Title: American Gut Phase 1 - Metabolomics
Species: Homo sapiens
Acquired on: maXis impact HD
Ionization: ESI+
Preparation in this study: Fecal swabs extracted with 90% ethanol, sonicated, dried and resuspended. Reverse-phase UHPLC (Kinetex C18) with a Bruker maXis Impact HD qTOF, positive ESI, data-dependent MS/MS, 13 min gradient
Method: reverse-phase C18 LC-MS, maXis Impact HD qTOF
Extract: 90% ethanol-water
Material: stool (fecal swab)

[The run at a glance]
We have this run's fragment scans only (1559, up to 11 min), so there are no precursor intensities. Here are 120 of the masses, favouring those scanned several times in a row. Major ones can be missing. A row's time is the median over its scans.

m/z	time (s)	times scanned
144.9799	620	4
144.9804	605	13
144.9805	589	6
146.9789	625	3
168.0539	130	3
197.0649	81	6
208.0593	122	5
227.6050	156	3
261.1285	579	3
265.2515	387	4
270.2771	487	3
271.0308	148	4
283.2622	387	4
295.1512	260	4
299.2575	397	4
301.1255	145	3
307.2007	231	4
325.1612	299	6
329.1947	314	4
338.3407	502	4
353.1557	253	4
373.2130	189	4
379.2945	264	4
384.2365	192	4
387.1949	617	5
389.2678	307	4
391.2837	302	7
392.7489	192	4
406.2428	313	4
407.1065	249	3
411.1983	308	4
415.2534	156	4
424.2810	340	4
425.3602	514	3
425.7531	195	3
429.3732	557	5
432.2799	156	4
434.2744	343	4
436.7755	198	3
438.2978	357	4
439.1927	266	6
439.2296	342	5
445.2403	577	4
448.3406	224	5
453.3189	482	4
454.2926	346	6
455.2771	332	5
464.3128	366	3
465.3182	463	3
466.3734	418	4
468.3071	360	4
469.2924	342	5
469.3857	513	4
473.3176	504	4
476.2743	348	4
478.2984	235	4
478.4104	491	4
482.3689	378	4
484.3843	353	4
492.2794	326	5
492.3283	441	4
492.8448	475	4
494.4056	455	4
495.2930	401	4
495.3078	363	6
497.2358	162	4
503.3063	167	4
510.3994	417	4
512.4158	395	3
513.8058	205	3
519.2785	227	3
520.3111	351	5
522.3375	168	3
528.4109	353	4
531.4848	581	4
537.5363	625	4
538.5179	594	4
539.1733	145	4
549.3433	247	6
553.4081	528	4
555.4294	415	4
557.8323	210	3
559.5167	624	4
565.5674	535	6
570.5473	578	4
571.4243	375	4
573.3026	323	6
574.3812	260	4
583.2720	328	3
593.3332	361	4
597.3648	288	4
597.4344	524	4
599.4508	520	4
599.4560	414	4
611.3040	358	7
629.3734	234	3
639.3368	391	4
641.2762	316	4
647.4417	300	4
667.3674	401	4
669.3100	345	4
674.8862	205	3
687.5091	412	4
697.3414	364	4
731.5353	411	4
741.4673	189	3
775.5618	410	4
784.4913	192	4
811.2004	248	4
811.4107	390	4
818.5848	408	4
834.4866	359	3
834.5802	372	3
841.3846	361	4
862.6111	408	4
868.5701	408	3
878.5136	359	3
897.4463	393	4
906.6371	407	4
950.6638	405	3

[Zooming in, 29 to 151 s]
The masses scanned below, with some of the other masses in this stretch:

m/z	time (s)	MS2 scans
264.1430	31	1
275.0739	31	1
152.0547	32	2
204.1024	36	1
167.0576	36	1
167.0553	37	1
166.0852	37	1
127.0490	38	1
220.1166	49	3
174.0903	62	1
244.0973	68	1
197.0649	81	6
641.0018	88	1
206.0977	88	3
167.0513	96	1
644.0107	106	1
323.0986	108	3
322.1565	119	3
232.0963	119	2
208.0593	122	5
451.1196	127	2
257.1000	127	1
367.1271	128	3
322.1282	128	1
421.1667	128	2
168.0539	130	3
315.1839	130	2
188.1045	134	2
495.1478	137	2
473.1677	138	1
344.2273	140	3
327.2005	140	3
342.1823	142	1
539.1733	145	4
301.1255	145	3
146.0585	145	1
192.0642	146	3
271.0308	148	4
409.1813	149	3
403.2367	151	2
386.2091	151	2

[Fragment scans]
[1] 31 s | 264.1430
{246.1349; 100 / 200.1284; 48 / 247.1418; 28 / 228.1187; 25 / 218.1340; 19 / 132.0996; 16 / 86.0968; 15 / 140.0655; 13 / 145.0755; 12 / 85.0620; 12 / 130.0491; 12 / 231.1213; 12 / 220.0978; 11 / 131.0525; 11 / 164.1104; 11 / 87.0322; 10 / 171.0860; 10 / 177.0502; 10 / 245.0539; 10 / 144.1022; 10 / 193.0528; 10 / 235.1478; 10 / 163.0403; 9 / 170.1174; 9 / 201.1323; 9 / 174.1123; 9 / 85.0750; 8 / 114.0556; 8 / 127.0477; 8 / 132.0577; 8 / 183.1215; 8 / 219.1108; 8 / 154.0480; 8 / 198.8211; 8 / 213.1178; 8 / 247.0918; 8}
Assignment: Composition C11H22NO6+; not identified further. This scan alone may not settle the call.

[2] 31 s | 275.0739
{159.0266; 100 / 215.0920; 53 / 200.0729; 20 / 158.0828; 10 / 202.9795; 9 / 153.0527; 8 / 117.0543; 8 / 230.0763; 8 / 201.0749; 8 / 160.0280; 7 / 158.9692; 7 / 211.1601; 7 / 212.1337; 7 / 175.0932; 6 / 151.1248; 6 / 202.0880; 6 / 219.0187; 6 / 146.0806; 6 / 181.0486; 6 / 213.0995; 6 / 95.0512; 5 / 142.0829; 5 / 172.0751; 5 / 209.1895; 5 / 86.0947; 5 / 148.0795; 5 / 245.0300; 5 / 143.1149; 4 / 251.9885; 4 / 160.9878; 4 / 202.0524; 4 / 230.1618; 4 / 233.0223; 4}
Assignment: Small ions: 117.0543 C5H9O3+.

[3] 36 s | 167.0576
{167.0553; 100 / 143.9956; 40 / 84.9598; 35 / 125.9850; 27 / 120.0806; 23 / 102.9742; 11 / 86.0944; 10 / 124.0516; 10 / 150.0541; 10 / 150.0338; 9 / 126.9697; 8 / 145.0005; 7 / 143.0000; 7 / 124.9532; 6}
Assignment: Precursor loses HNCO to 124.0516.

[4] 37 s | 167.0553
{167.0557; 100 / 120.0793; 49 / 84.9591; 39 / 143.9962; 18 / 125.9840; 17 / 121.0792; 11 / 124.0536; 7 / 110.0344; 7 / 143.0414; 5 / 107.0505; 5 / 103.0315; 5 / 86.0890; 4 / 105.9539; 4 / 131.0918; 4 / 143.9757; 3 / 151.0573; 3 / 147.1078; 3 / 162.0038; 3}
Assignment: Tentative composition C6H7N4O2+. This scan alone may not settle the call.

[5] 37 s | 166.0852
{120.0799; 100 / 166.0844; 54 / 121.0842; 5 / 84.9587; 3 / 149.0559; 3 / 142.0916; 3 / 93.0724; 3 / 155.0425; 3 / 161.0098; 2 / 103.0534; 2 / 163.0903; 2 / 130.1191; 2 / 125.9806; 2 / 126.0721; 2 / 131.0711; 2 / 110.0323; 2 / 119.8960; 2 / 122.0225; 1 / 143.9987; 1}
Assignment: Precursor loses CH2O2 to 120.0799. Small ions: 120.0799 C8H10N+. Possible markers: 120.0799 (phenylalanine immonium). Candidate ion formulas, none certain: C9H12NO2+, score 0.73. Top candidate: [M+H]+ of C9H11NO2.

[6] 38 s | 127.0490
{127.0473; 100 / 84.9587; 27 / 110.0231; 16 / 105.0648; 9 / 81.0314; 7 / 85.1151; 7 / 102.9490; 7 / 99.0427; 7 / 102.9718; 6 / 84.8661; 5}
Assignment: Precursor loses NH3 to 110.0231. Small ions: 110.0231 C5H4NO2+.

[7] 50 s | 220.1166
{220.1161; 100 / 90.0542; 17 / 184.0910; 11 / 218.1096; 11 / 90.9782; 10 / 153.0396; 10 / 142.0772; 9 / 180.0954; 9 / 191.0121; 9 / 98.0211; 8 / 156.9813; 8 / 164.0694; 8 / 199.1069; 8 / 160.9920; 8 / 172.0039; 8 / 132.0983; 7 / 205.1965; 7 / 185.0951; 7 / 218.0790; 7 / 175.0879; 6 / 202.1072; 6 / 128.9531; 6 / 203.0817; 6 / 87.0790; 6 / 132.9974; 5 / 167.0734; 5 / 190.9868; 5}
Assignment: Composition C9H18NO5+; not identified further. This scan alone may not settle the call.

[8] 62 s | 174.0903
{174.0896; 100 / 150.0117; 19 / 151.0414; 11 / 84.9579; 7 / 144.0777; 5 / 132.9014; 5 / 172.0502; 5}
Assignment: Tentative composition C11H12NO+. This scan alone may not settle the call.

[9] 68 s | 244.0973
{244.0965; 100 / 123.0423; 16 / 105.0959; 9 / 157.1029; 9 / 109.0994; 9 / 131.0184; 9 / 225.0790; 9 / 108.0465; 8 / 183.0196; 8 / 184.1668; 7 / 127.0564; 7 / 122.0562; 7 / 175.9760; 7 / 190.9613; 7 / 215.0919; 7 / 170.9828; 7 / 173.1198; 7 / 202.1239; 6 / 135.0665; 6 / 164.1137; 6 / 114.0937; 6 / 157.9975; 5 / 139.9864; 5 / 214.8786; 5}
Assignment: Tentative composition C14H14NO3+. This scan alone may not settle the call.

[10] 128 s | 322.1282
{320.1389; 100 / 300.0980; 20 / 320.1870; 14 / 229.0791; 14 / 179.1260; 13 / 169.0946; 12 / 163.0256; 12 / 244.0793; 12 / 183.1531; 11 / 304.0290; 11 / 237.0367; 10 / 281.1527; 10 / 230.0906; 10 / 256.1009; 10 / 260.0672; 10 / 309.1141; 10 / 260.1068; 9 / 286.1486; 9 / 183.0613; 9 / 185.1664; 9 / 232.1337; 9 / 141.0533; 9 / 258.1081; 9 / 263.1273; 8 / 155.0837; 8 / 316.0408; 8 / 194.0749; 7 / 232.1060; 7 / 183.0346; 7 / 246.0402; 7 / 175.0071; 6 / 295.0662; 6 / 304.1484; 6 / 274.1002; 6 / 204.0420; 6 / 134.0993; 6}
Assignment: Tentative composition C17H16N5O2+. This scan alone may not settle the call.

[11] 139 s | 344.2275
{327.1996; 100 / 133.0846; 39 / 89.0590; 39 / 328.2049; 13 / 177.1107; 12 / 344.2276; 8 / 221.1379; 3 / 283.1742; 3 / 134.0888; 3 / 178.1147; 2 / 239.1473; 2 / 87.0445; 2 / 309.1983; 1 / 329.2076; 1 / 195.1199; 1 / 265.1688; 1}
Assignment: [M+NH4]+ of C14H30O8: heptaethylene glycol, OCCOCCOCCOCCOCCOCCOCCO. Class: Organooxygen compounds.
Peak assignments: 89.0590 = C4H9O2+ (piece *CCOCCO); 177.1107 = C8H17O4+ (piece *CCOCCOCCOCCO); 327.1996 = C14H31O8+; 344.2276 = C14H34NO8+ precursor
Possible structures for C14H30O8 [M+NH4]+ (probability): 0.97 heptaethylene glycol, OCCOCCOCCOCCOCCOCCOCCO; 0.03 none of these

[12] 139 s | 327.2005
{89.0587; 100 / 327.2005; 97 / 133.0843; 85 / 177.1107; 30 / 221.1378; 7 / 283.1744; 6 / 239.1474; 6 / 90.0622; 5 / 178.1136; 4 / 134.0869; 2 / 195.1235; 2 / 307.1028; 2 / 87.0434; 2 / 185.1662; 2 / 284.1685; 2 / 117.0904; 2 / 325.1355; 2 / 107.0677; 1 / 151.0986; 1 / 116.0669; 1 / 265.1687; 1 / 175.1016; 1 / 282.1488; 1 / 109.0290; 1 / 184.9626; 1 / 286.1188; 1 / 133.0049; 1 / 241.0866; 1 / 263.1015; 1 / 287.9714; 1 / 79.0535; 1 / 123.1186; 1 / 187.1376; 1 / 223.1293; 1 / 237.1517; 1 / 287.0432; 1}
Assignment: Appears at about the same time as scan 11, and the two masses fit one molecule, C14H30O8, as [M+NH4]+ there and [M+H]+ here. [M+H]+ of C14H30O8: heptaethylene glycol, OCCOCCOCCOCCOCCOCCOCCO. Class: Organooxygen compounds.
Peak assignments: 89.0587 = C4H9O2+ (piece *CCOCCO); 177.1107 = C8H17O4+ (piece *CCOCCOCCOCCO); 221.1378 = C10H21O5+ (piece *CCOCCOCCOCCOCCO); 239.1474 = C10H23O6+ (piece *OCCOCCOCCOCCOCCO); 283.1744 = C12H27O7+; 327.2005 = C14H31O8+ precursor
Possible structures for C14H30O8 [M+H]+ (probability): 0.96 heptaethylene glycol, OCCOCCOCCOCCOCCOCCOCCO; 0.04 none of these

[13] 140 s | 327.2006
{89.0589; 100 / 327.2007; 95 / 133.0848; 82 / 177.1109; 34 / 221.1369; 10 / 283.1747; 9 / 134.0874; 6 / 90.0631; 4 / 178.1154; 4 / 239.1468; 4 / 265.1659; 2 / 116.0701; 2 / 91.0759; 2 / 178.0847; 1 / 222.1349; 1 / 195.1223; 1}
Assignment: Elutes with scan 11, and the two masses fit one molecule, C14H30O8, as [M+NH4]+ there and [M+H]+ here. The ion is then C14H31O8+.
Peak assignments: 89.0589 = C4H9O2+; 133.0848 = C6H13O3+; 177.1109 = C8H17O4+; 221.1369 = C10H21O5+; 283.1747 = C12H27O7+; 327.2007 = C14H31O8+ precursor

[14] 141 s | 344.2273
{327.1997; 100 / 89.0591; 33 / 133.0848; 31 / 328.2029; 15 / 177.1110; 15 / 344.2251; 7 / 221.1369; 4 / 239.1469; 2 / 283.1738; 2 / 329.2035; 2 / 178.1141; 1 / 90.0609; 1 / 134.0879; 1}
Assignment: [M+NH4]+ of C14H30O8: heptaethylene glycol, OCCOCCOCCOCCOCCOCCOCCO.
Peak assignments: 89.0591 = C4H9O2+ (piece *CCOCCO); 133.0848 = C6H13O3+ (piece *CCOCCOCCO); 177.1110 = C8H17O4+ (piece *CCOCCOCCOCCO); 327.1997 = C14H31O8+; 344.2251 = C14H34NO8+ precursor
Possible structures for C14H30O8 [M+NH4]+ (probability): 0.97 heptaethylene glycol, OCCOCCOCCOCCOCCOCCOCCO; 0.03 none of these

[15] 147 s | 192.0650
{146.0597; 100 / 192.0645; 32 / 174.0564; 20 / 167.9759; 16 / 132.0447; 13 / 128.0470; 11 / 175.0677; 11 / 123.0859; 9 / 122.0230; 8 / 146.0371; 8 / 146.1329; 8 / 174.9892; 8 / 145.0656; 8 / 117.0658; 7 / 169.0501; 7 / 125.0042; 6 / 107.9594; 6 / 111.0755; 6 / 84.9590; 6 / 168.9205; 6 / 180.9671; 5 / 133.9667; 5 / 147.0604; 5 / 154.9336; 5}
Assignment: C10H10NO3+; most likely C10H9NO3 as [M+H]+. No structure assigned.
Peak assignments: 122.0230 = C6H4NO2+; 132.0447 = C8H6NO+; 146.0597 = C9H8NO+; 192.0645 = C10H10NO3+ precursor
Possible structures for C10H9NO3 [M+H]+ (probability): 0.43 (2-oxo-2,3-dihydro-1H-indol-3-yl)acetic acid, O=C(O)CC1C(O)=Nc2ccccc21; 0.57 none of these

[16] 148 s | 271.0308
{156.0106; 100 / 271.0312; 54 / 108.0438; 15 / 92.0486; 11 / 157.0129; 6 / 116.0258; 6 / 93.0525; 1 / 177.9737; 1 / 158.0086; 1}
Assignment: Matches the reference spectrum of sulfamethizole. Formula C9H10N4O2S2, ion [M+H]+, structure c1cc(N)ccc1S(=O)(=O)Nc1nnc(C)s1.
Peak assignments: 92.0486 = C6H6N+ (piece *c1ccc(N)cc1); 108.0438 = C6H6NO+; 156.0106 = C6H6NO2S+ (piece *S(=O)(=O)c1ccc(N)cc1); 158.0086 = C6H8NS2+; 271.0312 = C9H11N4O2S2+ precursor

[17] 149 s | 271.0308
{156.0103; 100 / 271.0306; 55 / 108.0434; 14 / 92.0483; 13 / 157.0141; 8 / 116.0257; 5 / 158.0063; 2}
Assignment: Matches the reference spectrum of sulfamethizole. Formula C9H10N4O2S2, ion [M+H]+, structure Cc1nnc(NS(=O)(=O)c2ccc(N)cc2)s1.
Peak assignments: 92.0483 = C6H6N+ (piece *c1ccc(N)cc1); 108.0434 = C6H6NO+; 156.0103 = C6H6NO2S+ (piece *S(=O)(=O)c1ccc(N)cc1); 271.0306 = C9H11N4O2S2+ precursor

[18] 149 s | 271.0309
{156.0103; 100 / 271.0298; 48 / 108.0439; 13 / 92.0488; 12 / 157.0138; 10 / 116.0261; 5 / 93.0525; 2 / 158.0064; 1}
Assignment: sulfamethizole, C9H10N4O2S2, [M+H]+, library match (level 2). SMILES s1c(C)nnc1NS(=O)(=O)c1ccc(N)cc1. (Benzenoids > Benzene and substituted derivatives).
Peak assignments: 92.0488 = C6H6N+ (piece *c1ccc(N)cc1); 108.0439 = C6H6NO+; 156.0103 = C6H6NO2S+ (piece *S(=O)(=O)c1ccc(N)cc1); 271.0298 = C9H11N4O2S2+ precursor

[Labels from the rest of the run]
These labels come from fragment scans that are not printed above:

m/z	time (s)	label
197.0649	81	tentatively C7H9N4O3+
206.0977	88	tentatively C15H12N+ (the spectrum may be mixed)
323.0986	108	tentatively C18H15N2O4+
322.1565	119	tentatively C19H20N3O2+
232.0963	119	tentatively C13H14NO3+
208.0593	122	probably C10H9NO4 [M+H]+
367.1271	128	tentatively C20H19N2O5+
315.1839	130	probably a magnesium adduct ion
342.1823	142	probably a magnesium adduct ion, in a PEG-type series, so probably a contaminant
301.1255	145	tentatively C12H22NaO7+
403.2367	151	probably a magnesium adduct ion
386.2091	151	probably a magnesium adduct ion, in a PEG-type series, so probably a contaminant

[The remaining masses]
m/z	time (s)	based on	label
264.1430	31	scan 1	probably C11H22NO6+
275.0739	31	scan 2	unknown
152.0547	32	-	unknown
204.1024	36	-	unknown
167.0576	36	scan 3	unknown
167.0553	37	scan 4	tentatively C6H7N4O2+
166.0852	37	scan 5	unknown
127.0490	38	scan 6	unknown
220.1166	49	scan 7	probably C9H18NO5+
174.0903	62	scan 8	tentatively C11H12NO+
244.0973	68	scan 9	tentatively C14H14NO3+
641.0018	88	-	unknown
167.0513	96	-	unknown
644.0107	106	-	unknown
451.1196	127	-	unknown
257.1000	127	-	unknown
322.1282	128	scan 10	tentatively C17H16N5O2+
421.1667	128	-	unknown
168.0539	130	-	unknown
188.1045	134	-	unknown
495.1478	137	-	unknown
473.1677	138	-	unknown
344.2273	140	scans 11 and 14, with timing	probably [M+NH4]+ of the molecule that gives 327.2005 (heptaethylene glycol), usually a lab contaminant
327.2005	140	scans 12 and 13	heptaethylene glycol, C14H30O8 [M+H]+, usually a lab contaminant
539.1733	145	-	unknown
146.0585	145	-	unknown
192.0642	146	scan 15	probably C10H9NO3 [M+H]+
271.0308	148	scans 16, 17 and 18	putatively sulfamethizole, C9H10N4O2S2 [M+H]+, often an added standard
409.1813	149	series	probably an ethoxylated polymer, one of a series with steps of C2H4O

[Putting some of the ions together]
- At 140 s, 2 masses probably come from one molecule, heptaethylene glycol (C14H30O8), usually a lab contaminant: 327.2005 [M+H]+ and 344.2273 [M+NH4]+.